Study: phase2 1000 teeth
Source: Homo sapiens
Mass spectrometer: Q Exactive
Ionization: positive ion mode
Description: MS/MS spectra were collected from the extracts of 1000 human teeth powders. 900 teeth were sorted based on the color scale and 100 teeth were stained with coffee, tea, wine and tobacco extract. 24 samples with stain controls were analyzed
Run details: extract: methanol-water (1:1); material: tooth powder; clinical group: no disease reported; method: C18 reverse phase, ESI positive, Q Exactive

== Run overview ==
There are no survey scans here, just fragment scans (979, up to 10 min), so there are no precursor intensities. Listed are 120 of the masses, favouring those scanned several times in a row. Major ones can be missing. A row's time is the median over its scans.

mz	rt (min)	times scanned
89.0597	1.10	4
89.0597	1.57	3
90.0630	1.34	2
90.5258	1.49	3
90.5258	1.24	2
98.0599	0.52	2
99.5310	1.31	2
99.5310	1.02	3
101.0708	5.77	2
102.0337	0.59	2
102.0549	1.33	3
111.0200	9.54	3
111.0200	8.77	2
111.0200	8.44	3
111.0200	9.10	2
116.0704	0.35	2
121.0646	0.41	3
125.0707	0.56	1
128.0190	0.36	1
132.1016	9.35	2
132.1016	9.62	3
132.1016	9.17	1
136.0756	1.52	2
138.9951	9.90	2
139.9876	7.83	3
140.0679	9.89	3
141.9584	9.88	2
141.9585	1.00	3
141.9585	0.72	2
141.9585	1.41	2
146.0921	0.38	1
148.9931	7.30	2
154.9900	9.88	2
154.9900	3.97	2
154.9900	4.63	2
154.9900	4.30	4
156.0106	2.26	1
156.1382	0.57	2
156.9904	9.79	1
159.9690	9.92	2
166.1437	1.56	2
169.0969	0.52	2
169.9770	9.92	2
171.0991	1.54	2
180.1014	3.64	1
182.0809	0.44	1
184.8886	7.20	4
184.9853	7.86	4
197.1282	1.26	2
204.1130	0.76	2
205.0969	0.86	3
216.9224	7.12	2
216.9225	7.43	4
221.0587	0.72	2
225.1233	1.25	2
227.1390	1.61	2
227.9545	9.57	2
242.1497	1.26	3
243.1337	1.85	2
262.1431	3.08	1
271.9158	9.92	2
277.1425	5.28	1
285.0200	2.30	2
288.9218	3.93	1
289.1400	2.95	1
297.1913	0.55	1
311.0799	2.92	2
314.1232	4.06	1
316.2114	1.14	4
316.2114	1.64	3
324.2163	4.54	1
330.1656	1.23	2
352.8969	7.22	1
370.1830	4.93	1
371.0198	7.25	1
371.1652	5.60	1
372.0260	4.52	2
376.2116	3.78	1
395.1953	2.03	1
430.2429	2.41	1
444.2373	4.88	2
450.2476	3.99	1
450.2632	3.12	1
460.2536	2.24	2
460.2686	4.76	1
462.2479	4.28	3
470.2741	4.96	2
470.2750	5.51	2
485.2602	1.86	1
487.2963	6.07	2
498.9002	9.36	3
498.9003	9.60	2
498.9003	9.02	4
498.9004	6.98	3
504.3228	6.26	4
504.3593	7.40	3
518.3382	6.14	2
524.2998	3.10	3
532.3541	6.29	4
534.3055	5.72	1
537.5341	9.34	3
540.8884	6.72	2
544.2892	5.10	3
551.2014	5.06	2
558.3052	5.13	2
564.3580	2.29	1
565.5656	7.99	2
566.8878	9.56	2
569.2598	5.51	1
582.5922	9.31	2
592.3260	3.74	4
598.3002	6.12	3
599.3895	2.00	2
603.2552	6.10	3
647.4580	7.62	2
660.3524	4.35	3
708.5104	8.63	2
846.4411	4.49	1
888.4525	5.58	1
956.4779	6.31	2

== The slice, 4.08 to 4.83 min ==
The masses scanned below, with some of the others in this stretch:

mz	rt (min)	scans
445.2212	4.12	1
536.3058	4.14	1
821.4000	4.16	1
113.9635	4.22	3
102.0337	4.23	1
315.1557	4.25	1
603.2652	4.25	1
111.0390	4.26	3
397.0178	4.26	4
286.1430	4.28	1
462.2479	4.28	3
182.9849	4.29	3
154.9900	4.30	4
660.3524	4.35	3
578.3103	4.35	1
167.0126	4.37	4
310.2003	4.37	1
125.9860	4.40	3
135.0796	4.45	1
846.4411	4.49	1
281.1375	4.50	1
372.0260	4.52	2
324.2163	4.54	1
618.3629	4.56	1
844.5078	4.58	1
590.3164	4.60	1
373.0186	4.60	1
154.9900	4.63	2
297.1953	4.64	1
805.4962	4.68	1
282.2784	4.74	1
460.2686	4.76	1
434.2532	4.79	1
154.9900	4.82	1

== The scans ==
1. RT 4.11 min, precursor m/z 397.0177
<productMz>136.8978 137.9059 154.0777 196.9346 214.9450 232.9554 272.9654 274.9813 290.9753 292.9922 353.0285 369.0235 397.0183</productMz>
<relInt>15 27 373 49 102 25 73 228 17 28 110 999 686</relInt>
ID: Mass differences fit CO to 369.0235, CO2 to 353.0285. Tentative formulas, best first: C19H14BrN2O3+, score 0.34. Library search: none.

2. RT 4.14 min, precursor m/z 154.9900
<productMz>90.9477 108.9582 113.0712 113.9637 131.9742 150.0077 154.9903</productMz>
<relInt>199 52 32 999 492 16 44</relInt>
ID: Likely inorganic or metal-containing ion. (p = 0.80)

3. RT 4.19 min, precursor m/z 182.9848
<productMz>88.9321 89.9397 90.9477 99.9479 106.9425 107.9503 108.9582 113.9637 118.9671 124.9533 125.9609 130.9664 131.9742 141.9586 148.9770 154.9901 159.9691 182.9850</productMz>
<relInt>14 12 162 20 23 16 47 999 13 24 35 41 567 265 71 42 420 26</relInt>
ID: Likely inorganic or metal-containing ion. (p = 0.80)

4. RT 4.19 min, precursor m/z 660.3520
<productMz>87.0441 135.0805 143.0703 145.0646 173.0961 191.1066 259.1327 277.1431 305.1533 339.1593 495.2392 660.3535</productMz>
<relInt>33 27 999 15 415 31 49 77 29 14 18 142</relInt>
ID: Low-mass fragments fit 143.0703 C7H11O3+. Tentative formulas, best first: C39H50NO8+, score 0.46. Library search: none.

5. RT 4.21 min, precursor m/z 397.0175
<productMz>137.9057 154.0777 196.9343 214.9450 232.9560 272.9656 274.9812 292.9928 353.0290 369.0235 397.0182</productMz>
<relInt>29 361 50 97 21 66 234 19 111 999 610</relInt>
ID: Mass differences fit CO to 369.0235, CO2 to 353.0290. Tentative formulas, best first: C19H14BrN2O3+, score 0.31. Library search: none.

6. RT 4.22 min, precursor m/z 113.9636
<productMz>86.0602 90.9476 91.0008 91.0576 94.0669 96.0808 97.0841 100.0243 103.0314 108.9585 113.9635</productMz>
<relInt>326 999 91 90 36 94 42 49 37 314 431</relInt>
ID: Formula: undetermined. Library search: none.

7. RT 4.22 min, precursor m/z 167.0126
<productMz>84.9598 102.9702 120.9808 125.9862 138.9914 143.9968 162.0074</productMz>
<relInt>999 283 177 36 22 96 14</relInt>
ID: Likely inorganic or metal-containing ion. (p = 0.80)

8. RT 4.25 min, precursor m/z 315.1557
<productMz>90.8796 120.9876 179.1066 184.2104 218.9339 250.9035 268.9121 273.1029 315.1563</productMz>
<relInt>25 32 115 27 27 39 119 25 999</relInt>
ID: Best ion formula, uncertain: C17H24NaO4+. A better scan would help confirm this.

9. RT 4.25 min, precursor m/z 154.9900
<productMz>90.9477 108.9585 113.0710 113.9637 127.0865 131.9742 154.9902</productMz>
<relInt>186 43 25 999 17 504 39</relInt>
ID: Likely inorganic or metal-containing ion. (p = 0.80)

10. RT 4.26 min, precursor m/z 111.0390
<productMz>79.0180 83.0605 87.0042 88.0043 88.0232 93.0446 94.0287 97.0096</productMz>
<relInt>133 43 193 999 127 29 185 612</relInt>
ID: Formula: undetermined. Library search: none.

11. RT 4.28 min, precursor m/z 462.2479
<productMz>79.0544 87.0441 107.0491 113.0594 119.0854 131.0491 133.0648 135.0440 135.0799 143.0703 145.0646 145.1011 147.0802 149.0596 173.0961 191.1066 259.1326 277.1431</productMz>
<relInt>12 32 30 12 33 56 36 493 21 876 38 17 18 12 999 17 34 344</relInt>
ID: C25H36NO7+; most likely C25H32O7 as [M+NH4]+. No structure assigned. (p = 0.99). Likely class: Benzene and substituted derivatives.
Structure candidates for C25H32O7 [M+NH4]+, most likely first:
  22% C=C(C)C(=O)OCC(O)COc1ccc(C(C)(C)c2ccc(OCC(O)CO)cc2)cc1 (in silico)
  78% something else
Peak formulas, by exact mass:
  131.0491: C9H7O+
  135.0440: C8H7O2+
  143.0703: C7H11O3+
  173.0961: C12H13O+
  277.1431: C16H21O4+ (C9H15NO3 lost)

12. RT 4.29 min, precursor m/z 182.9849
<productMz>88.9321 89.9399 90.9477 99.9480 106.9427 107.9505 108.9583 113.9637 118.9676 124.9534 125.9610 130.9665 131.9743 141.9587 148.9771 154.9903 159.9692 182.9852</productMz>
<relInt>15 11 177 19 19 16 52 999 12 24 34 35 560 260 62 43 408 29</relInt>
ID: Likely inorganic or metal-containing ion. (p = 0.80)

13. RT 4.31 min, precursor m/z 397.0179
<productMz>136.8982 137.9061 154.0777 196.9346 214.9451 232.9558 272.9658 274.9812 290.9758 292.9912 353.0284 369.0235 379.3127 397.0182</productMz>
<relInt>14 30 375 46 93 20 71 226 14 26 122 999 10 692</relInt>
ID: Mass differences fit CO to 369.0235, CO2 to 353.0284. Tentative formulas, best first: C19H14BrN2O3+, score 0.35. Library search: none.

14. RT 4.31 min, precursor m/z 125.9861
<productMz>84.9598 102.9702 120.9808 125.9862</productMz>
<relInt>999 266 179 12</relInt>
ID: Reads as calcium adduct ion (CaC3H4NO2+). (p = 0.65)

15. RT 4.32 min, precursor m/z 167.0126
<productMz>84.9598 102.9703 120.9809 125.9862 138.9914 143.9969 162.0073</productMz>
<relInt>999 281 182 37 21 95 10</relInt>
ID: Likely inorganic or metal-containing ion. (p = 0.80)

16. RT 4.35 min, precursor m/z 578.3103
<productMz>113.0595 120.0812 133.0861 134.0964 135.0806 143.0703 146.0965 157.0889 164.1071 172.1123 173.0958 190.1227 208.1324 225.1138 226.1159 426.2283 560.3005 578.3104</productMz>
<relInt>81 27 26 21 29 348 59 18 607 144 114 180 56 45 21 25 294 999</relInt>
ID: Formula only (level 4): ion C34H44NO7+; adduct uncertain.
Peak formulas, by exact mass:
  113.0595: C6H9O2+
  120.0812: C8H10N+
  135.0806: C9H11O+
  143.0703: C7H11O3+
  146.0965: C10H12N+
  164.1071: C10H14NO+
  172.1123: C12H14N+
  173.0958: C12H13O+
  190.1227: C12H16NO+
  208.1324: C12H18NO2+
  426.2283: C25H32NO5+ (C9H12O2 lost)
  560.3005: C34H42NO6+ (H2O lost)
  578.3104: C34H44NO7+ (precursor)

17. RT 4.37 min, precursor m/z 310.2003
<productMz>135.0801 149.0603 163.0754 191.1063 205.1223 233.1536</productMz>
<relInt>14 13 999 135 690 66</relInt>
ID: Formula only (level 4): ion C17H28NO4+; adduct uncertain.
Peak formulas, by exact mass:
  163.0754: C10H11O2+ (C7H17NO2 lost)
  191.1063: C12H15O2+ (C5H13NO2 lost)
  205.1223: C13H17O2+ (C4H11NO2 lost)
  233.1536: C15H21O2+ (C2H7NO2 lost)

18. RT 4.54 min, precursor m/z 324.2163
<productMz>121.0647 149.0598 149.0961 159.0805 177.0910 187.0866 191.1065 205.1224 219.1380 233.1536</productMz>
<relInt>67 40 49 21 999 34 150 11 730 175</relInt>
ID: Composition C18H30NO4+; not identified further. (p = 0.99).
Peak formulas, by exact mass:
  121.0647: C8H9O+
  149.0598: C9H9O2+ (C9H21NO2 lost)
  149.0961: C10H13O+ (C8H17NO3 lost)
  177.0910: C11H13O2+ (C7H17NO2 lost)
  191.1065: C12H15O2+ (C6H15NO2 lost)
  219.1380: C14H19O2+ (C4H11NO2 lost)
  233.1536: C15H21O2+ (C3H9NO2 lost)

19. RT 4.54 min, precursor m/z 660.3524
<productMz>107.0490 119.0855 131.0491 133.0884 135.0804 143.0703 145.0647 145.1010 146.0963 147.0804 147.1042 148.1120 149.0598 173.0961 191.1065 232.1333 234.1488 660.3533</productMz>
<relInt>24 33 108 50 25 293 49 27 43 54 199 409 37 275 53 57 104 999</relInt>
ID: Best ion formula, uncertain: C39H50NO8+. Another ion of the same compound would help confirm this. (p = 0.65).
Peak formulas, by exact mass:
  107.0490: C7H7O+
  119.0855: C9H11+
  131.0491: C9H7O+
  135.0804: C9H11O+
  143.0703: C7H11O3+
  145.0647: C10H9O+
  145.1010: C11H13+
  146.0963: C10H12N+
  147.0804: C10H11O+
  147.1042: C10H13N+•
  148.1120: C10H14N+
  149.0598: C9H9O2+
  173.0961: C12H13O+
  191.1065: C12H15O2+
  232.1333: C14H18NO2+
  234.1488: C14H20NO2+
  660.3533: C39H50NO8+ (precursor)

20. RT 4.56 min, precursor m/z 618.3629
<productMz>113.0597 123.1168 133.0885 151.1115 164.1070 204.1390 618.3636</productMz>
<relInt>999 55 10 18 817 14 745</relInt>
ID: Tentative formulas, best first: C34H52NO9+, score 0.78. Under C34H52NO9+: fragment formulas: 164.1070 C10H14NO+, 123.1168 C9H15+, 113.0597 C6H9O2+. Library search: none.

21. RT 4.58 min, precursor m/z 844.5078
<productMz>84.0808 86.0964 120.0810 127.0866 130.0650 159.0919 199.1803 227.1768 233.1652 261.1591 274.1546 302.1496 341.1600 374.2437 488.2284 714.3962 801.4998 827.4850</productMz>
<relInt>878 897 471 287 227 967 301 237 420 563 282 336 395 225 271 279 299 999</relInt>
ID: Low-mass fragments fit 159.0919 C10H11N2+, 130.0650 C9H8N+, 127.0866 C6H11N2O+, 120.0810 C8H10N+, 86.0964 C5H12N+, 84.0808 C5H10N+. Often a marker: 159.0919 (tryptophan immonium), 130.0650 (indole methylene), 120.0810 (phenylalanine immonium); isomers are possible. Formula: undetermined. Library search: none.

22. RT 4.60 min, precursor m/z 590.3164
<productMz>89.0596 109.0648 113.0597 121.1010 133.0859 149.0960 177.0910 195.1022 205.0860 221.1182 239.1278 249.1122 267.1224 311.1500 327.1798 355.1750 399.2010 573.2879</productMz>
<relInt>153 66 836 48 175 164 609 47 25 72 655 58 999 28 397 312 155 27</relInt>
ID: C28H48NO12+; most likely C28H44O12 as [M+NH4]+. No structure assigned. (p = 0.83).
Peak formulas, by exact mass:
  89.0596: C4H9O2+
  109.0648: C7H9O+
  113.0597: C6H9O2+
  121.1010: C9H13+
  133.0859: C6H13O3+
  149.0960: C10H13O+
  177.0910: C11H13O2+
  195.1022: C11H15O3+
  239.1278: C13H19O4+
  249.1122: C14H17O4+
  267.1224: C14H19O5+
  327.1798: C17H27O6+
  355.1750: C18H27O7+
  399.2010: C20H31O8+ (C8H17NO4 lost)

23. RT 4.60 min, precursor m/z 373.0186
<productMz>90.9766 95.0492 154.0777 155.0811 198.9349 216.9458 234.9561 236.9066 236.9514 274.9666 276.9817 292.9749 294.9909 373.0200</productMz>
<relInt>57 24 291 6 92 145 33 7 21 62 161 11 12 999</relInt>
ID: Likely inorganic or metal-containing ion. (p = 0.80)

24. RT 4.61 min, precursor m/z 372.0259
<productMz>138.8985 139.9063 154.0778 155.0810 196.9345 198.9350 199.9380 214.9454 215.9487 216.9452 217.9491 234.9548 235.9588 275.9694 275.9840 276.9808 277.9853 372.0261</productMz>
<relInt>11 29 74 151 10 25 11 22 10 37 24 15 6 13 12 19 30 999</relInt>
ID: Likely inorganic or metal-containing ion. (p = 0.80)

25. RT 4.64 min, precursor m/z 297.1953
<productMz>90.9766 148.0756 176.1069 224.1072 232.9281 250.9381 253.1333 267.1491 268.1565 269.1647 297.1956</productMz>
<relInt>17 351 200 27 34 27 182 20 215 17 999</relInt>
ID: C19H25N2O+; most likely C19H24N2O as [M+H]+. No structure assigned. (p = 0.84). Likely class: Benzene and substituted derivatives.
Structure candidates for C19H24N2O [M+H]+, most likely first:
  11% [4-(diethylamino)phenyl]-[4-(ethylamino)phenyl]methanone, CCNc1ccc(C(=O)c2ccc(N(CC)CC)cc2)cc1
  7% [4-(diethylamino)phenyl]-[4-(dimethylamino)phenyl]methanone, CCN(CC)c1ccc(C(=O)c2ccc(N(C)C)cc2)cc1
  82% something else
Peak formulas, by exact mass:
  148.0756: C9H10NO+ (C10H15N lost)
  176.1069: C11H14NO+ (C8H11N lost)
  224.1072: C15H14NO+ (C4H11N lost)
  253.1333: C16H17N2O+ (C3H8 lost)
  267.1491: C17H19N2O+ (C2H6 lost)
  268.1565: C17H20N2O+•
  269.1647: C17H21N2O+ (C2H4 lost)
  297.1956: C19H25N2O+ (precursor)

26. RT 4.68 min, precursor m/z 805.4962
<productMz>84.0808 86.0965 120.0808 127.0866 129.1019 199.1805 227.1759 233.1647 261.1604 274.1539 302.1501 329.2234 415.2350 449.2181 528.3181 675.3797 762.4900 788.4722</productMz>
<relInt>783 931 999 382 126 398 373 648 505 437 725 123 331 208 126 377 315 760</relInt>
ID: Best ion formula, uncertain: C43H65N8O7+. (p = 0.80).
Peak formulas, by exact mass:
  84.0808: C5H10N+
  86.0965: C5H12N+
  120.0808: C8H10N+
  127.0866: C6H11N2O+
  129.1019: C6H13N2O+
  199.1805: C11H23N2O+
  227.1759: C12H23N2O2+
  233.1647: C14H21N2O+
  261.1604: C15H21N2O2+
  274.1539: C15H20N3O2+
  302.1501: C16H20N3O3+
  449.2181: C25H29N4O4+
  528.3181: C28H42N5O5+
  675.3797: C41H49N5O4+•
  762.4900: C42H64N7O6+ (HNCO lost)
  788.4722: C43H62N7O7+ (NH3 lost)

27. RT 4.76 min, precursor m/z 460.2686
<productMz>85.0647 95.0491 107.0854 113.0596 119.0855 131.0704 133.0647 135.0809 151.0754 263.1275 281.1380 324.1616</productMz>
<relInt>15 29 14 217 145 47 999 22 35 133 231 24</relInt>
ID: Best ion formula, uncertain: C26H38NO6+. (p = 0.84).
Peak formulas, by exact mass:
  113.0596: C6H9O2+
  119.0855: C9H11+
  131.0704: C6H11O3+
  133.0647: C9H9O+
  263.1275: C15H19O4+ (C11H19NO2 lost)
  281.1380: C15H21O5+ (C11H17NO lost)

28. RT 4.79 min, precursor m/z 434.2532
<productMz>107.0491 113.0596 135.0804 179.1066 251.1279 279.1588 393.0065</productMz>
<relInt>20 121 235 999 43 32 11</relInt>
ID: C24H36NO6+; most likely C24H32O6 as [M+NH4]+. No structure assigned. (p = 0.99). Likely class: Benzene and substituted derivatives.
Peak formulas, by exact mass:
  113.0596: C6H9O2+
  135.0804: C9H11O+
  179.1066: C11H15O2+
  251.1279: C14H19O4+ (C10H17NO2 lost)

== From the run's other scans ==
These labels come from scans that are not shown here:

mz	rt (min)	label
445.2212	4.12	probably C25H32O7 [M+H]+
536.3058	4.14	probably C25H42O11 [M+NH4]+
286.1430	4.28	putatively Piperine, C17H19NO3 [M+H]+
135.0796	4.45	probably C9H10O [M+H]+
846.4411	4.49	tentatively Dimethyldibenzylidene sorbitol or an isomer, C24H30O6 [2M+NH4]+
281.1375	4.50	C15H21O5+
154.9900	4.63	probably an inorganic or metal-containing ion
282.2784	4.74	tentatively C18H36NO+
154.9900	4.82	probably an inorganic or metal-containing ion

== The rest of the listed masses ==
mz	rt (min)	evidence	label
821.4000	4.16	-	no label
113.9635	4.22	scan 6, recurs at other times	no label (perhaps background, or a peak's tail)
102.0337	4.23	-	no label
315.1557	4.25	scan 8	tentatively C17H24NaO4+
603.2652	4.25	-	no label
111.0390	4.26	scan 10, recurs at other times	no label (perhaps background, or a peak's tail)
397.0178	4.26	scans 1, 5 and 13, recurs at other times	no label (perhaps background, or a peak's tail)
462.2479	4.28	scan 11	probably C25H32O7 [M+NH4]+
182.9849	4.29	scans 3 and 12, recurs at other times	probably an inorganic or metal-containing ion (perhaps background, or a peak's tail)
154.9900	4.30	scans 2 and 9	probably an inorganic or metal-containing ion
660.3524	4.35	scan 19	tentatively C39H50NO8+
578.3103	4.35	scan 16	C34H44NO7+
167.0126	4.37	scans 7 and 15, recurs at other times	probably an inorganic or metal-containing ion (perhaps background, or a peak's tail)
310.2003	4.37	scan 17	C17H28NO4+
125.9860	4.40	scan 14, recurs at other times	probably a calcium adduct ion (perhaps background, or a peak's tail)
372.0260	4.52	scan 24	probably an inorganic or metal-containing ion
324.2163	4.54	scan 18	C18H30NO4+
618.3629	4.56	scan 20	no label
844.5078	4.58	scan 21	no label
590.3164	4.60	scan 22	probably C28H44O12 [M+NH4]+
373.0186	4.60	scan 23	probably an inorganic or metal-containing ion
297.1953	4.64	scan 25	probably C19H24N2O [M+H]+
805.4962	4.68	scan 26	tentatively C43H65N8O7+
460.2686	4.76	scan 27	tentatively C26H38NO6+
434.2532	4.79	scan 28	probably C24H32O6 [M+NH4]+